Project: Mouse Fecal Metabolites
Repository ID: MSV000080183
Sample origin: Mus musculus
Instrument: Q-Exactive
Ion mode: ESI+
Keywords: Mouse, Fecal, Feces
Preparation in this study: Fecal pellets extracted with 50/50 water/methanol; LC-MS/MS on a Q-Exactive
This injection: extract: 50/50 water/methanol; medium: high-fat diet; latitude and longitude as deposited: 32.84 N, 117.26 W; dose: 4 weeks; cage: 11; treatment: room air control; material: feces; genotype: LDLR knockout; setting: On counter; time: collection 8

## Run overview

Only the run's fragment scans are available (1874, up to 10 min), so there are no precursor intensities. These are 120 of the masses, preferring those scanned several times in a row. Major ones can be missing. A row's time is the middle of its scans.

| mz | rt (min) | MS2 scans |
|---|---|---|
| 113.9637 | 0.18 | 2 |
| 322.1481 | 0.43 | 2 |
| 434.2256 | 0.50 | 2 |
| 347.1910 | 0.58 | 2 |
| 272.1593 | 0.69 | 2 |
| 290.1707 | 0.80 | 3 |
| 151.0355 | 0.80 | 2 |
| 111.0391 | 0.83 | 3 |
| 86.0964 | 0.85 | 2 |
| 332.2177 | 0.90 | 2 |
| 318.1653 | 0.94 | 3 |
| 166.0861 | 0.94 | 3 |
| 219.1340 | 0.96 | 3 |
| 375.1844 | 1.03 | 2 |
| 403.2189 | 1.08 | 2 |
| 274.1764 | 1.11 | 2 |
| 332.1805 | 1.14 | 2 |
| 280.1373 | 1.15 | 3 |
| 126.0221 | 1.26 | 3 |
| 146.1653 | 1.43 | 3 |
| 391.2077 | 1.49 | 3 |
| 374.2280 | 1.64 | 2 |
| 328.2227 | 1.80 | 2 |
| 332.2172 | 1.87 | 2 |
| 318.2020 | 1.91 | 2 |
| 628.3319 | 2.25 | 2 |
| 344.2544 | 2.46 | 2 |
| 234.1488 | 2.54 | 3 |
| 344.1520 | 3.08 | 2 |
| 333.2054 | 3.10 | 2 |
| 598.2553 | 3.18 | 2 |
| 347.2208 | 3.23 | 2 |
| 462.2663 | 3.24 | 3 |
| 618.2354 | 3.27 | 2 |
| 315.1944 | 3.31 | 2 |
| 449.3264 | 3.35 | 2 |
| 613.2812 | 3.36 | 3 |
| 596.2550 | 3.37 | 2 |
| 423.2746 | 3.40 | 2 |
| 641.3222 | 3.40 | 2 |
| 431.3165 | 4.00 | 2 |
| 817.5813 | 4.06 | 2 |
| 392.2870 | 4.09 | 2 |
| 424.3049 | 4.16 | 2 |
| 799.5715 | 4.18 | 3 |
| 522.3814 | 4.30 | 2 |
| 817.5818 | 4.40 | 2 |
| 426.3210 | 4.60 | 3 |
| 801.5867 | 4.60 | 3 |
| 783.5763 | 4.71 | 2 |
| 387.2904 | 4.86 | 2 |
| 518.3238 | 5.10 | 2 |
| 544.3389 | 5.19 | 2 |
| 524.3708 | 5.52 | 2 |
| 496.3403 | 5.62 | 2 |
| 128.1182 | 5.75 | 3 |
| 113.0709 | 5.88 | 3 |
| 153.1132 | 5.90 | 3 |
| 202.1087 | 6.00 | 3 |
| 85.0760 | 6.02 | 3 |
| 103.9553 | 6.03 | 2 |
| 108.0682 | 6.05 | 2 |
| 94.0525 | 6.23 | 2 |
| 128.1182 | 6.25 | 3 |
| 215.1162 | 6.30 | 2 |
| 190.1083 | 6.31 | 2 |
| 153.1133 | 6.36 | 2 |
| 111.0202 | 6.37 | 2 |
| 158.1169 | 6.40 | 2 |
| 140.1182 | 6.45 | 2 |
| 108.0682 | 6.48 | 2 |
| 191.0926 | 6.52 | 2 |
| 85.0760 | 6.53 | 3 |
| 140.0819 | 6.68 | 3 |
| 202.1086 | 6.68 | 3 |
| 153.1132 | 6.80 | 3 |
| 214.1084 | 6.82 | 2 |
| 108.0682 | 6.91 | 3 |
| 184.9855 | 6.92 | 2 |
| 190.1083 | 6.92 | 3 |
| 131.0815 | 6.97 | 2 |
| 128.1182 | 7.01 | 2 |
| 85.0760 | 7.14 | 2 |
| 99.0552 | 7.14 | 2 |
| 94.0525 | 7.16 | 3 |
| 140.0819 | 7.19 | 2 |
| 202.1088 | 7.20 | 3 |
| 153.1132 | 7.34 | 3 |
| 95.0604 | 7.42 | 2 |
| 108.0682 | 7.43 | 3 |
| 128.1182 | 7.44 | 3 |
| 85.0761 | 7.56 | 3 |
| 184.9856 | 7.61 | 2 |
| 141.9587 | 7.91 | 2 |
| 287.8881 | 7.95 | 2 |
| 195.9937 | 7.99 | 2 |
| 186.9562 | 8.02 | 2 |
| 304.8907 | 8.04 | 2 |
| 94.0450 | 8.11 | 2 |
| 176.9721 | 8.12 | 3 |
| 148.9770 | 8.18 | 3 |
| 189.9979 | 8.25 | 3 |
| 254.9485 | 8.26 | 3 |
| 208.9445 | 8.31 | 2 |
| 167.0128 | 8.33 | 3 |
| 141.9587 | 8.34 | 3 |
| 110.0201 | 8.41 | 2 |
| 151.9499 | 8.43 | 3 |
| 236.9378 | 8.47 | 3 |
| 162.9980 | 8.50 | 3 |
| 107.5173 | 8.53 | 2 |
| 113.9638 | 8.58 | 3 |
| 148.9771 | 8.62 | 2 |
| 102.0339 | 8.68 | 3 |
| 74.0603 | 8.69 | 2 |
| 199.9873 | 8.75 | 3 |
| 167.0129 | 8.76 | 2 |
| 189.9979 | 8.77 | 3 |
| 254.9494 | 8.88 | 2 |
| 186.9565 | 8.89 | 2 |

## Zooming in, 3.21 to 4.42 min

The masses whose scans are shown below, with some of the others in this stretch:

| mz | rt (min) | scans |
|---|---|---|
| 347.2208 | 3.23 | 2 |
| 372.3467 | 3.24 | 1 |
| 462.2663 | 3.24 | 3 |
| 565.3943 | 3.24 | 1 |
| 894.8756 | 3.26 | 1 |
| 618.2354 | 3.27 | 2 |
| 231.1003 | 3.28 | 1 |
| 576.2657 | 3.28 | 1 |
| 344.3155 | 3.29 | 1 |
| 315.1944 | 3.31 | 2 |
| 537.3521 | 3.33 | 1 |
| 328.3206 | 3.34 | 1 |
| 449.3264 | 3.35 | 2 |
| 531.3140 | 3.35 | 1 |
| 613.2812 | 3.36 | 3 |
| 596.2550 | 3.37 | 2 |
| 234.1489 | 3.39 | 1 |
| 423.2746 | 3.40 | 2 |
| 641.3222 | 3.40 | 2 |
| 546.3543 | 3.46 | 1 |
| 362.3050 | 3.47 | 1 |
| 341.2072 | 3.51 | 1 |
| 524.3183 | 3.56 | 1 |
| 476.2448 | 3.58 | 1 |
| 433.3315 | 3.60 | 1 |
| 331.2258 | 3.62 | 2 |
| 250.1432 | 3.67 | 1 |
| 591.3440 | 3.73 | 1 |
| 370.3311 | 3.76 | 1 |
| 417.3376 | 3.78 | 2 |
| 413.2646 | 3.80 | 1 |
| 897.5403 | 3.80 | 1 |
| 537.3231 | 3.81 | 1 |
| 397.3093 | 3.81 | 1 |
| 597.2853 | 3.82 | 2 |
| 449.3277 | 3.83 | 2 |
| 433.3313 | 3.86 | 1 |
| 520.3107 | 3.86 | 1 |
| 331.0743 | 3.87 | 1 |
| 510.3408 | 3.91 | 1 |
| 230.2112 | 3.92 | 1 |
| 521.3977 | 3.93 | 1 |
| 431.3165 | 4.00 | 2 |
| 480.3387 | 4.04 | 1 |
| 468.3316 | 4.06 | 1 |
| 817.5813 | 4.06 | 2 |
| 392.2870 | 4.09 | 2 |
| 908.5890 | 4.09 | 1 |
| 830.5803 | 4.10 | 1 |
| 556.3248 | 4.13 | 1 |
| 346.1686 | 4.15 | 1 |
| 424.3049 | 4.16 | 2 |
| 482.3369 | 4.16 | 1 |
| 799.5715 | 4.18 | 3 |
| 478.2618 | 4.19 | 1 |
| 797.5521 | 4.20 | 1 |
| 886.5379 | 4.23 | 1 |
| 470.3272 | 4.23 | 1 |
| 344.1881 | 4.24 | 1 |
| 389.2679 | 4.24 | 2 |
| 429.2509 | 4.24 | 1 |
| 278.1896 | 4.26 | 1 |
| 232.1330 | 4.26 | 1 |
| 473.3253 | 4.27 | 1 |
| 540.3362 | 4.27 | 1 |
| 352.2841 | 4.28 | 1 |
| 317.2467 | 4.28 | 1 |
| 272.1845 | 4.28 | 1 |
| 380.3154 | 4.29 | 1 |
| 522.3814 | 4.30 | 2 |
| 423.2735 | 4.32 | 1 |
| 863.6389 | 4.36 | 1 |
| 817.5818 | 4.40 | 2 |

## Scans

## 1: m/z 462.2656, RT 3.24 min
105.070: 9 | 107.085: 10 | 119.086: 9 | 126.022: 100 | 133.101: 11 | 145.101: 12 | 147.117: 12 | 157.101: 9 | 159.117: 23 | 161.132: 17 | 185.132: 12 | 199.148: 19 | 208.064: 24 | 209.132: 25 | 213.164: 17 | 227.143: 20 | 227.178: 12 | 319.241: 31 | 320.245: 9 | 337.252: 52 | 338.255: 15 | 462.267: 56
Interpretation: Level 3: related to the [M+H-2H2O]+ ion of Taurodeoxycholic acid, CC(CCC(=O)NCCS(=O)(=O)O)C1CCC2C3CCC4CC(O)CCC4(C)C3CC(O)C12C, with -H2 (-2.0157 Da). Ion formula C26H40NO4S+. The formula is firmer than the structure.
Peaks:
- 105.070 C8H9+
- 107.085 C8H11+
- 119.086 C9H11+
- 126.022 C2H8NO3S+
- 133.101 C10H13+
- 145.101 C11H13+
- 147.117 C11H15+
- 157.101 C12H13+
- 159.117 C12H15+
- 161.132 C12H17+
- 185.132 C14H17+
- 199.148 C15H19+
- 208.064 C7H14NO4S+
- 209.132 C16H17+
- 213.164 C16H21+
- 227.143 C16H19O+
- 227.178 C17H23+
- 319.241 C24H31+
- 337.252 C24H33O+
- 462.267 precursor

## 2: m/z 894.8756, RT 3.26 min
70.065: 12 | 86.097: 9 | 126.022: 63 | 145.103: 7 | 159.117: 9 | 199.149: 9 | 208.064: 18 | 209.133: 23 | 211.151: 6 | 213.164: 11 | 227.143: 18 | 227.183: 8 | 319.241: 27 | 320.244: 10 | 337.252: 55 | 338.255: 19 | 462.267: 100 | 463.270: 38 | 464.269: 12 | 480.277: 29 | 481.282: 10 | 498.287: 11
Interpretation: By mass alone: 159.117 C12H15+, 86.097 C5H12N+, 70.065 C4H8N+. No confident formula. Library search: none.

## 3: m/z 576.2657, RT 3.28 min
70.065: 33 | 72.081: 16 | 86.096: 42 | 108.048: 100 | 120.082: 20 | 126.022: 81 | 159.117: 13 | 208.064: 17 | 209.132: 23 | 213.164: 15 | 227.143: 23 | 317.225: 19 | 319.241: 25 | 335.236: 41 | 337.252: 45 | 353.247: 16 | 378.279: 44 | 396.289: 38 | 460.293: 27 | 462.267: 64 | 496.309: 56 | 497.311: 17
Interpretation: Tentative composition C27H46NO8S2+. Estimated probability 0.80. Class: Steroids and steroid derivatives.
Peaks:
- 70.065 C4H8N+
- 72.081 C4H10N+
- 86.096 C5H12N+
- 108.048 C3H10NOS+
- 126.022 C2H8NO3S+
- 159.117 C12H15+
- 208.064 C7H14NO4S+
- 209.132 C16H17+
- 213.164 C16H21+
- 227.143 C16H19O+
- 317.225 C24H29+
- 319.241 C24H31+
- 335.236 C24H31O+
- 337.252 C24H33O+
- 353.247 C24H33O2+
- 378.279 C26H36NO+
- 396.289 C26H38NO2+
- 496.309 C27H46NO5S+ (SO3 lost)

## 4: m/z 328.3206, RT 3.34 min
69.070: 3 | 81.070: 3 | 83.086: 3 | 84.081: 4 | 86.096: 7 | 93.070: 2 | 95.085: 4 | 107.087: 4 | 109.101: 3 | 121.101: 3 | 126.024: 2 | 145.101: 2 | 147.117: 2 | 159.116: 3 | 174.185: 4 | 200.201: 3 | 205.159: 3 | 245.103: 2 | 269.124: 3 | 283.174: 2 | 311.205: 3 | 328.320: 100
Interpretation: Tentative composition C20H42NO2+. Estimated probability 0.54.
Peaks:
- 69.070 C5H9+
- 81.070 C6H9+
- 83.086 C6H11+
- 84.081 C5H10N+
- 86.096 C5H12N+
- 93.070 C7H9+
- 95.085 C7H11+
- 107.087 C8H11+
- 109.101 C8H13+
- 121.101 C9H13+
- 147.117 C11H15+
- 174.185 C10H24NO+
- 200.201 C12H26NO+
- 328.320 precursor

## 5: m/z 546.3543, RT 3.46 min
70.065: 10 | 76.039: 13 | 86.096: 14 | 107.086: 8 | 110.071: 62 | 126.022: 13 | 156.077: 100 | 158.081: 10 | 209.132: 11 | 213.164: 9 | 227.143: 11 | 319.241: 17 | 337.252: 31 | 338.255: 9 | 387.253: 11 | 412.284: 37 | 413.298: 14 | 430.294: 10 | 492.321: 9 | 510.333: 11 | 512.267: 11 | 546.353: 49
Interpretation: Tentatively His-CA, CC(CCC(=O)NC(Cc1cnc[nH]1)C(=O)O)C1CCC2C3C(O)CC4CC(O)CCC4(C)C3CC(O)C12C or a related isomer (C30H47N3O6, [M+H]+). Estimated probability 0.70. Class: Steroids and steroid derivatives.
Peaks:
- 70.065 C4H8N+
- 76.039 C2H6NO2+
- 86.096 C5H12N+
- 107.086 C8H11+
- 110.071 C5H8N3+
- 156.077 C6H10N3O2+
- 209.132 C16H17+
- 213.164 C16H21+
- 227.143 C16H19O+
- 319.241 C24H31+
- 337.252 C24H33O+
- 387.253 C24H35O4+
- 412.284 C26H38NO3+
- 492.321 C30H42N3O3+ (3 H2O lost)
- 510.333 C30H44N3O4+ (2 H2O lost)
- 546.353 precursor

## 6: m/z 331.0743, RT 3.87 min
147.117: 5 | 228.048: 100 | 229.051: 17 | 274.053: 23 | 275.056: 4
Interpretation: Tentative formulas, best first: C16H15N2O4S+ 0.62. The first would be C16H14N2O4S as [M+H]+. If C16H15N2O4S+: fragments: 274.053 C14H12NO3S+, 228.048 C13H10NOS+. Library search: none.

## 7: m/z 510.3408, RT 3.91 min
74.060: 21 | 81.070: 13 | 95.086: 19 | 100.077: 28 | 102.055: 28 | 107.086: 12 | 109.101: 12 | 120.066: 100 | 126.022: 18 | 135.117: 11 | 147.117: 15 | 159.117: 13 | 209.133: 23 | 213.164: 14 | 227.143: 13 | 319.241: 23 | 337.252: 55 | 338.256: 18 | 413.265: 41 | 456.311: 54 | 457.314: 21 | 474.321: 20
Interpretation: Likely Thr-CA, CC(O)C(NC(=O)CCC(C)C1CCC2C3C(O)CC4CC(O)CCC4(C)C3CC(O)C12C)C(=O)O or a close isomer (C28H47NO7, [M+H]+). Estimated probability 0.85. Class: Steroids and steroid derivatives.
Peaks:
- 74.060 C3H8NO+
- 81.070 C6H9+
- 95.086 C7H11+
- 100.077 C5H10NO+
- 102.055 C4H8NO2+
- 107.086 C8H11+
- 109.101 C8H13+
- 120.066 C4H10NO3+
- 135.117 C10H15+
- 147.117 C11H15+
- 159.117 C12H15+
- 209.133 C16H17+
- 213.164 C16H21+
- 227.143 C16H19O+
- 413.265 C26H37O4+
- 456.311 C28H42NO4+ (3 H2O lost)
- 474.321 C28H44NO5+ (2 H2O lost)

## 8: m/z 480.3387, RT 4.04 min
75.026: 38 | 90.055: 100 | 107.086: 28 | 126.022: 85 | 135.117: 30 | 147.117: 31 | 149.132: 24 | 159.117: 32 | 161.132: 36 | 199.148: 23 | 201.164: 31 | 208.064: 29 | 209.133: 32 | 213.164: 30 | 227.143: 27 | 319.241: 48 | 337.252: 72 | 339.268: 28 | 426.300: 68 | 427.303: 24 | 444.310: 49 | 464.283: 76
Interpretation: By mass alone: 161.132 C12H17+, 159.117 C12H15+, 149.132 C11H17+, 147.117 C11H15+, 135.117 C10H15+, 107.086 C8H11+, 90.055 C3H8NO2+. No confident formula. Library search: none.

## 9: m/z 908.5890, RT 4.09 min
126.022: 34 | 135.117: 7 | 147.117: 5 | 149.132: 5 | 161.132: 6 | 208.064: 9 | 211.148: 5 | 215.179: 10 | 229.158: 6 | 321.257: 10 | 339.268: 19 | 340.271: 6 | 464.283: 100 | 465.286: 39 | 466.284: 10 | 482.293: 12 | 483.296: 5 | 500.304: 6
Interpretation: By mass alone: 161.132 C12H17+, 135.117 C10H15+. No confident formula. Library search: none.

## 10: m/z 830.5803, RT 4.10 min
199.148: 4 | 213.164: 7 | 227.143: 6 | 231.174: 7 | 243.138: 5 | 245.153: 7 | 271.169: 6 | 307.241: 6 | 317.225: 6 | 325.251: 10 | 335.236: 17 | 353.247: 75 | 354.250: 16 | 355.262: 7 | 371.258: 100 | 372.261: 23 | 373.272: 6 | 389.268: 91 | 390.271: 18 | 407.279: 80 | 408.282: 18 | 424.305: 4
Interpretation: Likely 3-Dehydrocholic acid, CC(CCC(=O)O)C1CCC2C3C(O)CC4CC(=O)CCC4(C)C3CC(O)C12C or a close isomer (C24H38O5, [2M+NH4]+). Estimated probability 0.76. Class: Steroids and steroid derivatives. This ion alone may not settle the call.
Peaks:
- 199.148 C15H19+
- 213.164 C16H21+
- 227.143 C16H19O+
- 231.174 C16H23O+
- 243.138 C16H19O2+
- 245.153 C16H21O2+
- 271.169 C18H23O2+
- 307.241 C23H31+
- 317.225 C24H29+
- 325.251 C23H33O+
- 335.236 C24H31O+
- 353.247 C24H33O2+
- 355.262 C24H35O2+
- 371.258 C24H35O3+
- 373.272 C24H37O3+
- 389.268 C24H37O4+
- 407.279 C24H39O5+
- 424.305 C24H42NO5+

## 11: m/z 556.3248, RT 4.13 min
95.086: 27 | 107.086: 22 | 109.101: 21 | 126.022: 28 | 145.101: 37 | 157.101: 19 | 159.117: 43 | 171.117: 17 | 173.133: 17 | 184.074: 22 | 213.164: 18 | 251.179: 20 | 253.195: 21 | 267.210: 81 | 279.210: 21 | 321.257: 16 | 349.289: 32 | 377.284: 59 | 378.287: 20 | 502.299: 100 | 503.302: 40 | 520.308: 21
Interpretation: Tentative composition C29H50NO7S+. Estimated probability 0.59.
Peaks:
- 95.086 C7H11+
- 107.086 C8H11+
- 109.101 C8H13+
- 126.022 C2H8NO3S+
- 145.101 C11H13+
- 157.101 C12H13+
- 159.117 C12H15+
- 171.117 C13H15+
- 173.133 C13H17+
- 213.164 C16H21+
- 251.179 C19H23+
- 253.195 C19H25+
- 267.210 C20H27+
- 279.210 C21H27+
- 349.289 C26H37+
- 377.284 C27H37O+
- 502.299 C29H44NO4S+ (3 H2O lost)
- 520.308 C29H46NO5S+ (2 H2O lost)

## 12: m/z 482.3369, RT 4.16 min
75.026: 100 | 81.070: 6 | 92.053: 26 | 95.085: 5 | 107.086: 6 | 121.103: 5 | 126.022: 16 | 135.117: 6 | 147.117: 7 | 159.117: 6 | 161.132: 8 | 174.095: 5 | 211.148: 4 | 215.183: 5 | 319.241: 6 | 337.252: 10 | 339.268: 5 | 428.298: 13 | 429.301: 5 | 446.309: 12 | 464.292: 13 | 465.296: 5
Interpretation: By mass alone: 161.132 C12H17+, 159.117 C12H15+, 147.117 C11H15+, 135.117 C10H15+, 107.086 C8H11+, 95.085 C7H11+, 81.070 C6H9+. No confident formula. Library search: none.

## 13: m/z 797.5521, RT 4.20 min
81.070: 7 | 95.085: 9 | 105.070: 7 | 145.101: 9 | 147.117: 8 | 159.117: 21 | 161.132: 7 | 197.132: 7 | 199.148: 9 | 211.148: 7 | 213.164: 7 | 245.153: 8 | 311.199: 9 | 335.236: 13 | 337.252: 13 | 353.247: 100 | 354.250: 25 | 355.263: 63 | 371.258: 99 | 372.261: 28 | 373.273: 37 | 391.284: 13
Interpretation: By mass alone: 161.132 C12H17+, 159.117 C12H15+, 147.117 C11H15+, 145.101 C11H13+, 105.070 C8H9+, 95.085 C7H11+, 81.070 C6H9+. No confident formula. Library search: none.

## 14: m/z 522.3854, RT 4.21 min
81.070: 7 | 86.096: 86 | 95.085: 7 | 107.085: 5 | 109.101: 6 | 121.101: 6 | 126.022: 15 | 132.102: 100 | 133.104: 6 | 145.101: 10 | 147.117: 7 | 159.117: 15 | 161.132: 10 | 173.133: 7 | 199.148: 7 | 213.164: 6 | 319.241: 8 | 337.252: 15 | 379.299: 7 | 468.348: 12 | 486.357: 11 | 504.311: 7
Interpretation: By mass alone: 173.133 C13H17+, 161.132 C12H17+, 159.117 C12H15+, 147.117 C11H15+, 145.101 C11H13+, 121.101 C9H13+, 109.101 C8H13+, 107.085 C8H11+, 95.085 C7H11+, 86.096 C5H12N+, 81.070 C6H9+. No confident formula. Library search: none.

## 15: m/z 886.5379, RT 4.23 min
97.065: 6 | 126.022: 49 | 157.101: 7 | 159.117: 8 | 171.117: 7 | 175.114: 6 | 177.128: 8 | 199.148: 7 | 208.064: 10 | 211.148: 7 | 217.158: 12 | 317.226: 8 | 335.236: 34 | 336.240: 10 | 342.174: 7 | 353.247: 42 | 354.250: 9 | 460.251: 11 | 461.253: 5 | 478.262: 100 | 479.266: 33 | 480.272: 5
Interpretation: By mass alone: 171.117 C13H15+, 159.117 C12H15+, 157.101 C12H13+. No confident formula. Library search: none.

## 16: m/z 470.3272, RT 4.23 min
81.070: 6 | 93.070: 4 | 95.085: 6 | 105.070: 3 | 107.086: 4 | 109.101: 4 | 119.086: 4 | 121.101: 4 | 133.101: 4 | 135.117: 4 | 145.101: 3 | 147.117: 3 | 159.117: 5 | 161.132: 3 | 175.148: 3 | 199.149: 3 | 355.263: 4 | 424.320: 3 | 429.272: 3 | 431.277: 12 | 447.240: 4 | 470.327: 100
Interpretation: Tentative composition C29H44NO4+. This ion alone may not settle the call. Estimated probability 0.55.
Peaks:
- 81.070 C6H9+
- 93.070 C7H9+
- 95.085 C7H11+
- 105.070 C8H9+
- 107.086 C8H11+
- 109.101 C8H13+
- 119.086 C9H11+
- 121.101 C9H13+
- 133.101 C10H13+
- 135.117 C10H15+
- 145.101 C11H13+
- 147.117 C11H15+
- 159.117 C12H15+
- 161.132 C12H17+
- 175.148 C13H19+
- 199.149 C15H19+
- 355.263 C24H35O2+
- 424.320 C28H42NO2+ (CH2O2 lost)
- 470.327 precursor

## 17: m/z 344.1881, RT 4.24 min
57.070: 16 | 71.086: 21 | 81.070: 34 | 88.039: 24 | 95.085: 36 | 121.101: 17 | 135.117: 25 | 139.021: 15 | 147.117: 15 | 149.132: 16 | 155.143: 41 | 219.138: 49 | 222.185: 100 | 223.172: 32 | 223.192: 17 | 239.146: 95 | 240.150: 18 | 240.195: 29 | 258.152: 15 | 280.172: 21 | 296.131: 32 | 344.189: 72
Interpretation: Ion C17H30NO4S+, likely [M+H]+ of C17H29NO4S; structure open. This scan alone may not settle the call. Estimated probability 0.71.
Peaks:
- 57.070 C4H9+
- 71.086 C5H11+
- 81.070 C6H9+
- 88.039 C3H6NO2+
- 95.085 C7H11+
- 121.101 C9H13+
- 135.117 C10H15+
- 139.021 C7H7OS+
- 147.117 C11H15+
- 149.132 C11H17+
- 155.143 C10H19O+
- 219.138 C14H19O2+
- 222.185 C14H24NO+
- 239.146 C14H23OS+
- 240.195 C14H26NO2+
- 258.152 C13H24NO2S+ (C4H6O2 lost)
- 280.172 C16H26NOS+ (CH2O2 + H2O lost)
- 296.131 C15H22NO3S+
- 344.189 precursor

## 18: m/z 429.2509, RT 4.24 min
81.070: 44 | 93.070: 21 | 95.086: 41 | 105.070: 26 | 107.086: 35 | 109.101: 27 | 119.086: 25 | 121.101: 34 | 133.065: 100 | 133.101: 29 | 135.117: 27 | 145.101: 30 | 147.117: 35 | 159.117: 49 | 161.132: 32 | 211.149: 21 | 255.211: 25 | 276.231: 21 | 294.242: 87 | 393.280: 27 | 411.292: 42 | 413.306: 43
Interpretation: By mass alone: 161.132 C12H17+, 159.117 C12H15+, 147.117 C11H15+, 145.101 C11H13+, 135.117 C10H15+, 133.101 C10H13+, 121.101 C9H13+, 119.086 C9H11+, 109.101 C8H13+, 107.086 C8H11+, 105.070 C8H9+, 95.086 C7H11+, 93.070 C7H9+, 81.070 C6H9+. No confident formula. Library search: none.

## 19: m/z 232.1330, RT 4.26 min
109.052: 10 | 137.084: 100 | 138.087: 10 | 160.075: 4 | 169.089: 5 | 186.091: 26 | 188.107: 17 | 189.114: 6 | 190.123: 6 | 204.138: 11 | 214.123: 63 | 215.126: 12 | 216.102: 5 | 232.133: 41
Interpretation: Ion C14H18NO2+, likely [M+H]+ of C14H17NO2; structure open. Estimated probability 0.93.
Possible structures for C14H17NO2 [M+H]+ (probability):
- 3-(4-ethoxyanilino)cyclohex-2-en-1-one, CCOc1ccc(NC2=CC(=O)CCC2)cc1 10%
- other 90%
Peaks:
- 160.075 C10H10NO+ (C4H8O lost)
- 186.091 C12H12NO+ (C2H6O lost)
- 188.107 C12H14NO+ (C2H4O lost)
- 190.123 C12H16NO+ (C2H2O lost)
- 204.138 C13H18NO+ (CO lost)
- 214.123 C14H16NO+ (H2O lost)
- 216.102 C13H14NO2+ (CH4 lost)
- 232.133 precursor

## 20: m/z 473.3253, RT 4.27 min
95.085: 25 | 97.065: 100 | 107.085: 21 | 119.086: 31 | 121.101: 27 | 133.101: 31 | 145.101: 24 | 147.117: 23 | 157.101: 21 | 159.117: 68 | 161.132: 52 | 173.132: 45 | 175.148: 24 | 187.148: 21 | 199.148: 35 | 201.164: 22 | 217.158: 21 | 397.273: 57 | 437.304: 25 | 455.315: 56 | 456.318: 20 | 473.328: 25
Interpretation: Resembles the [M+H-H2O]+ spectrum of Asiatic Acid (CC1CCC2(C(=O)O)CCC3(C)C(=CCC4C5(C)CC(O)C(O)C(C)(CO)C5CCC43C)C2C1C, m/z 471.3469); the precursor differs by +O -CH2. Ion formula C29H45O5+. The scaffold is a hypothesis.
Peaks:
- 95.085 C7H11+
- 97.065 C6H9O+
- 107.085 C8H11+
- 119.086 C9H11+
- 121.101 C9H13+
- 133.101 C10H13+
- 145.101 C11H13+
- 147.117 C11H15+
- 157.101 C12H13+
- 159.117 C12H15+
- 161.132 C12H17+
- 173.132 C13H17+
- 175.148 C13H19+
- 187.148 C14H19+
- 199.148 C15H19+
- 201.164 C15H21+
- 217.158 C15H21O+
- 437.304 C29H41O3+ (2 H2O lost)
- 455.315 C29H43O4+ (H2O lost)
- 473.328 precursor

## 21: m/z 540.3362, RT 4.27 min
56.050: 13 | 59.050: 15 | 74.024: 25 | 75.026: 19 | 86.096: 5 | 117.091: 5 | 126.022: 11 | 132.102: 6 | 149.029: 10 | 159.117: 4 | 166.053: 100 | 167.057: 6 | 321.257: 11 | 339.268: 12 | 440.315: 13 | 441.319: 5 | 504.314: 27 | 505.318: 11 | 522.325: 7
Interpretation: Tentative composition C29H50NO6S+. Estimated probability 0.54.
Peaks:
- 56.050 C3H6N+
- 59.050 C3H7O+
- 74.024 C2H4NO2+
- 75.026 C3H7S+
- 86.096 C5H12N+
- 117.091 C6H13O2+
- 126.022 C2H8NO3S+
- 132.102 C6H14NO2+
- 159.117 C12H15+
- 166.053 C5H12NO3S+
- 339.268 C24H35O+
- 440.315 C28H42NO3+
- 504.314 C29H46NO4S+ (2 H2O lost)
- 522.325 C29H48NO5S+ (H2O lost)

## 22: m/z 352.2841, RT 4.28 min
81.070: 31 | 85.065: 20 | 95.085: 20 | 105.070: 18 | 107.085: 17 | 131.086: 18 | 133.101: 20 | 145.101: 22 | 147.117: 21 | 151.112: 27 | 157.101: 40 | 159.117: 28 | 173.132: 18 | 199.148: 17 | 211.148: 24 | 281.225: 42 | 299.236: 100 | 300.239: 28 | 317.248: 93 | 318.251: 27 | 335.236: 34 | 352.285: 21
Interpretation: Ion C21H38NO3+, likely [M+NH4]+ of C21H34O3; structure open. Estimated probability 0.91. Class: Steroids and steroid derivatives.
Possible structures for C21H34O3 [M+NH4]+ (probability):
- 5alpha-pregnan-3alpha,11beta-diol-20-one, CC(=O)C1CCC2C3CCC4CC(O)CCC4(C)C3C(O)CC12C 14%
- CC(=O)C1CCC2C3CC(O)C4CC(O)CCC4(C)C3CCC12C 10%
- 3alpha,12alpha-Dihydroxy-5beta-pregnan-20-one, CC(=O)C1CCC2C3CCC4CC(O)CCC4(C)C3CC(O)C12C 4%
- CC(=O)C1(O)CCC2C3CCC4CC(O)CCC4(C)C3CCC21C 4%
- other 68%
Peaks:
- 81.070 C6H9+
- 85.065 C5H9O+
- 95.085 C7H11+
- 105.070 C8H9+
- 107.085 C8H11+
- 131.086 C10H11+
- 133.101 C10H13+
- 145.101 C11H13+
- 147.117 C11H15+
- 151.112 C10H15O+
- 157.101 C12H13+
- 159.117 C12H15+
- 173.132 C13H17+
- 281.225 C21H29+
- 299.236 C21H31O+ (2 H2O + NH3 lost)
- 317.248 C21H33O2+ (H2O + NH3 lost)
- 352.285 precursor

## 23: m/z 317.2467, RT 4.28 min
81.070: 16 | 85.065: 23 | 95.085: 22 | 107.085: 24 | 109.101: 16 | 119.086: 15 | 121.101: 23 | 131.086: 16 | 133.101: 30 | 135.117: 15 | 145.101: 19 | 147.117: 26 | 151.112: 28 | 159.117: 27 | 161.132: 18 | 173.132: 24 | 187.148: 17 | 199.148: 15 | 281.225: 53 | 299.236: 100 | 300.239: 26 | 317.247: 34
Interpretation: Elutes with scan 22, and the two masses fit one molecule, C21H34O3, as [M+NH4]+ there and [M+H-H2O]+ here. From this scan alone: Level 3: C21H32O2 | [M+H]+ | pregnenolone or isomer | CC(=O)C1CCC2C3CC=C4CC(O)CCC4(C)C3CCC12C. Class: Lipids and lipid-like molecules > Steroids and steroid derivatives.
Peaks:
- 81.070 C6H9+
- 85.065 C5H9O+
- 95.085 C7H11+
- 107.085 C8H11+
- 109.101 C8H13+
- 119.086 C9H11+
- 121.101 C9H13+
- 131.086 C10H11+
- 133.101 C10H13+
- 135.117 C10H15+
- 145.101 C11H13+
- 147.117 C11H15+
- 151.112 C10H15O+
- 159.117 C12H15+
- 161.132 C12H17+
- 173.132 C13H17+
- 187.148 C14H19+
- 199.148 C15H19+
- 281.225 C21H29+ (2 H2O lost)
- 299.236 C21H31O+ (H2O lost)
- 317.247 precursor

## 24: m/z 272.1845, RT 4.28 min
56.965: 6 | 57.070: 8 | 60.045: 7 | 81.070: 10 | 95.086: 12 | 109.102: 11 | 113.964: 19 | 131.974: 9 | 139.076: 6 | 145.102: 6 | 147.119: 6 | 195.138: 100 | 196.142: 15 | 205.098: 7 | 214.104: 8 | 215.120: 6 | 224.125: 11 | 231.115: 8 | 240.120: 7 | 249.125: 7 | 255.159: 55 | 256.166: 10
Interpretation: Ion C14H26NO4+, likely [M+NH4]+ of C14H22O4; structure open. Estimated probability 0.89.
Peaks:
- 57.070 C4H9+
- 81.070 C6H9+
- 95.086 C7H11+
- 109.102 C8H13+
- 139.076 C8H11O2+
- 145.102 C11H13+
- 195.138 C12H19O2+ (C2H7NO2 lost)
- 255.159 C14H23O4+ (NH3 lost)

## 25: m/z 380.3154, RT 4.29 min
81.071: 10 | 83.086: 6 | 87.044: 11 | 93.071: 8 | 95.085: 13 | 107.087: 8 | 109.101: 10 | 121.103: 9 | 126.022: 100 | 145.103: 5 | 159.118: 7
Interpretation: By mass alone: 109.101 C8H13+, 107.087 C8H11+, 95.085 C7H11+, 93.071 C7H9+, 87.044 C4H7O2+, 83.086 C6H11+, 81.071 C6H9+. No confident formula. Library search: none.

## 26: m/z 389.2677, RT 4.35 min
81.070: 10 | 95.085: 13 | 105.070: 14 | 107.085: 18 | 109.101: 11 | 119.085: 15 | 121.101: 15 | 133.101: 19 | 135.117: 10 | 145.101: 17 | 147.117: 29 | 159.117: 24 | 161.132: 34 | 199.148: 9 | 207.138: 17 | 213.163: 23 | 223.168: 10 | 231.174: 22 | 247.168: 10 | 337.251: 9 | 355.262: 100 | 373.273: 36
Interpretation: Ion formula C24H37O4+; adduct and structure open. Estimated probability 1.00.
Peaks:
- 81.070 C6H9+
- 95.085 C7H11+
- 105.070 C8H9+
- 107.085 C8H11+
- 109.101 C8H13+
- 119.085 C9H11+
- 121.101 C9H13+
- 133.101 C10H13+
- 135.117 C10H15+
- 145.101 C11H13+
- 147.117 C11H15+
- 159.117 C12H15+
- 161.132 C12H17+
- 199.148 C15H19+
- 207.138 C13H19O2+
- 213.163 C16H21+
- 223.168 C14H23O2+
- 231.174 C16H23O+
- 247.168 C16H23O2+

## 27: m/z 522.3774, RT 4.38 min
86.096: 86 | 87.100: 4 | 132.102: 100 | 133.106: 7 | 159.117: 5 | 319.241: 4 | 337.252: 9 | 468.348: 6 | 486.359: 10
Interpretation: Ion C30H52NO6+, likely [M+H]+ of C30H51NO6; structure open. Estimated probability 0.96. Class: Steroids and steroid derivatives.
Possible structures for C30H51NO6 [M+H]+ (probability):
- CC(C)CC(NC(=O)CCC(C)C1CCC2C3C(O)C(O)C4CC(O)CCC4(C)C3CCC12C)C(=O)O (in silico) 20%
- Ile/Leu-gMCA, CCC(C)C(NC(=O)CCC(C)C1CCC2C3C(O)C(O)C4CC(O)CCC4(C)C3CCC12C)C(=O)O (in silico) 3%
- other 77%
Peaks:
- 86.096 C5H12N+
- 132.102 C6H14NO2+
- 159.117 C12H15+
- 468.348 C30H46NO3+ (3 H2O lost)
- 486.359 C30H48NO4+ (2 H2O lost)

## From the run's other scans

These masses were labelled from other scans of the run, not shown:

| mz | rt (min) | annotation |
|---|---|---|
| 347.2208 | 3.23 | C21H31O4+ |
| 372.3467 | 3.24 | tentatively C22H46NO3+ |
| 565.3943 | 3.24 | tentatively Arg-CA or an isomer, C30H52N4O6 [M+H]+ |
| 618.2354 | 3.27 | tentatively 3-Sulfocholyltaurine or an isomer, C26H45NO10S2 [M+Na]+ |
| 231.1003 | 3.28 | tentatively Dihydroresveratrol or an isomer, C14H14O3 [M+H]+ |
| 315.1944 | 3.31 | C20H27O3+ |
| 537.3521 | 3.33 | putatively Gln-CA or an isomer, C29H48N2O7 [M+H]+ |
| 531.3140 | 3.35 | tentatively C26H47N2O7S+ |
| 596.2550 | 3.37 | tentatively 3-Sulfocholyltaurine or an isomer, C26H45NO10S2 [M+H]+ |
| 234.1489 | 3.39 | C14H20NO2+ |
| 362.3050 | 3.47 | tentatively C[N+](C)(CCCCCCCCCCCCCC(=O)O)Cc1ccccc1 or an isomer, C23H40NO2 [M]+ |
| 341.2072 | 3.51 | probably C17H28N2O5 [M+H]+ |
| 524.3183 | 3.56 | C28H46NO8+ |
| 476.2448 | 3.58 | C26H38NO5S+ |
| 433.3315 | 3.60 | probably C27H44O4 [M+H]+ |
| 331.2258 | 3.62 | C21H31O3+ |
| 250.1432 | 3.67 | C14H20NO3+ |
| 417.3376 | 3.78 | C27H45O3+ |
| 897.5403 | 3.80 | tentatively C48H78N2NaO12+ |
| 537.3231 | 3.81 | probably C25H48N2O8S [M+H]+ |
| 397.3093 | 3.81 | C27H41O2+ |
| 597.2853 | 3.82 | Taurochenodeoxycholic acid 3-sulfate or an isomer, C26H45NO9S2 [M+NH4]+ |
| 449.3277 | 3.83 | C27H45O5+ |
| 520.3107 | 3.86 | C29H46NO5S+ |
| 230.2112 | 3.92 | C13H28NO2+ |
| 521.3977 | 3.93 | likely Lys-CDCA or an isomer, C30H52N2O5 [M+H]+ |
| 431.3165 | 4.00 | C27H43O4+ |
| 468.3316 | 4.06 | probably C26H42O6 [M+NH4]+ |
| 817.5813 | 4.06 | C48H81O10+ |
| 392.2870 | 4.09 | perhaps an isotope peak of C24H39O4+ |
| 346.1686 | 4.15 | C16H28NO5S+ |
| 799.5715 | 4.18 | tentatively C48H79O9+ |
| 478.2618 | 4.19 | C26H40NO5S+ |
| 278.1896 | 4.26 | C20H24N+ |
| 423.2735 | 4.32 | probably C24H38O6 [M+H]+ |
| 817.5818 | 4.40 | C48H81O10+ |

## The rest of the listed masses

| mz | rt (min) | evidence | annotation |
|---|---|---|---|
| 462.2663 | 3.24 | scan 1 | C26H40NO4S+ |
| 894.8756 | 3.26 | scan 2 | unknown |
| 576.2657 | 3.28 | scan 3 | tentatively C27H46NO8S2+ |
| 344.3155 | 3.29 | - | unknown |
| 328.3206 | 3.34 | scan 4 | tentatively C20H42NO2+ |
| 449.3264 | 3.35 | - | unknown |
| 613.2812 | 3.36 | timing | probably [M+NH4]+ of the molecule that gives 596.2550 (tentatively 3-Sulfocholyltaurine or an isomer) |
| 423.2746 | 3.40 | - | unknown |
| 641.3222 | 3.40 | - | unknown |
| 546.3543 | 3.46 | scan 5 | tentatively His-CA or an isomer, C30H47N3O6 [M+H]+ |
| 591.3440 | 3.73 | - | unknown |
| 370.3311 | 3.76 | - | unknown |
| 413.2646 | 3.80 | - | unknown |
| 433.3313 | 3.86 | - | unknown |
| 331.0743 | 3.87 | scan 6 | unknown |
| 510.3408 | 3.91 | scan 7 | likely Thr-CA or an isomer, C28H47NO7 [M+H]+ |
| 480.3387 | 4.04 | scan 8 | unknown |
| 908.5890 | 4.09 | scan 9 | unknown |
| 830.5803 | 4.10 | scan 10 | likely 3-Dehydrocholic acid or an isomer, C24H38O5 [2M+NH4]+ |
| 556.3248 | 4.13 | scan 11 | tentatively C29H50NO7S+ |
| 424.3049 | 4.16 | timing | probably [M+NH4]+ of the molecule that gives 830.5803 (likely 3-Dehydrocholic acid or an isomer) |
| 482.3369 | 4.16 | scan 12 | unknown |
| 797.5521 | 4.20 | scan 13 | unknown |
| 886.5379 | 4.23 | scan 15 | unknown |
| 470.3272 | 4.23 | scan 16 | tentatively C29H44NO4+ |
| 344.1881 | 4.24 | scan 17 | probably C17H29NO4S [M+H]+ |
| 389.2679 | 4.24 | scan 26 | C24H37O4+ |
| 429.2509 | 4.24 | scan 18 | unknown |
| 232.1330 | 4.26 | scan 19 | probably C14H17NO2 [M+H]+ |
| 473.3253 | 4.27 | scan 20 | C29H45O5+ |
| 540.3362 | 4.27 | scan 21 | tentatively C29H50NO6S+ |
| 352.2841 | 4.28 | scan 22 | probably C21H34O3 [M+NH4]+ |
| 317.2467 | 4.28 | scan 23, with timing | tentatively pregnenolone or an isomer, C21H32O2 [M+H]+, though it may just be [M+H-H2O]+ of the molecule that gives 352.2841 (C21H34O3) |
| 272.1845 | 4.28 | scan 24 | probably C14H22O4 [M+NH4]+ |
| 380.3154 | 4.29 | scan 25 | unknown |
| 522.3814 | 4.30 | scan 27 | probably C30H51NO6 [M+H]+ |
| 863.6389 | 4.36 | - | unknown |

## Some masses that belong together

- At 3.37 min, 2 masses probably come from one molecule, tentatively 3-Sulfocholyltaurine or an isomer (C26H45NO10S2): 596.2550 [M+H]+ and 613.2812 [M+NH4]+.
- At 4.10 min, 2 masses probably come from one molecule, likely 3-Dehydrocholic acid or an isomer (C24H38O5): 830.5803 [2M+NH4]+ and 424.3049 [M+NH4]+.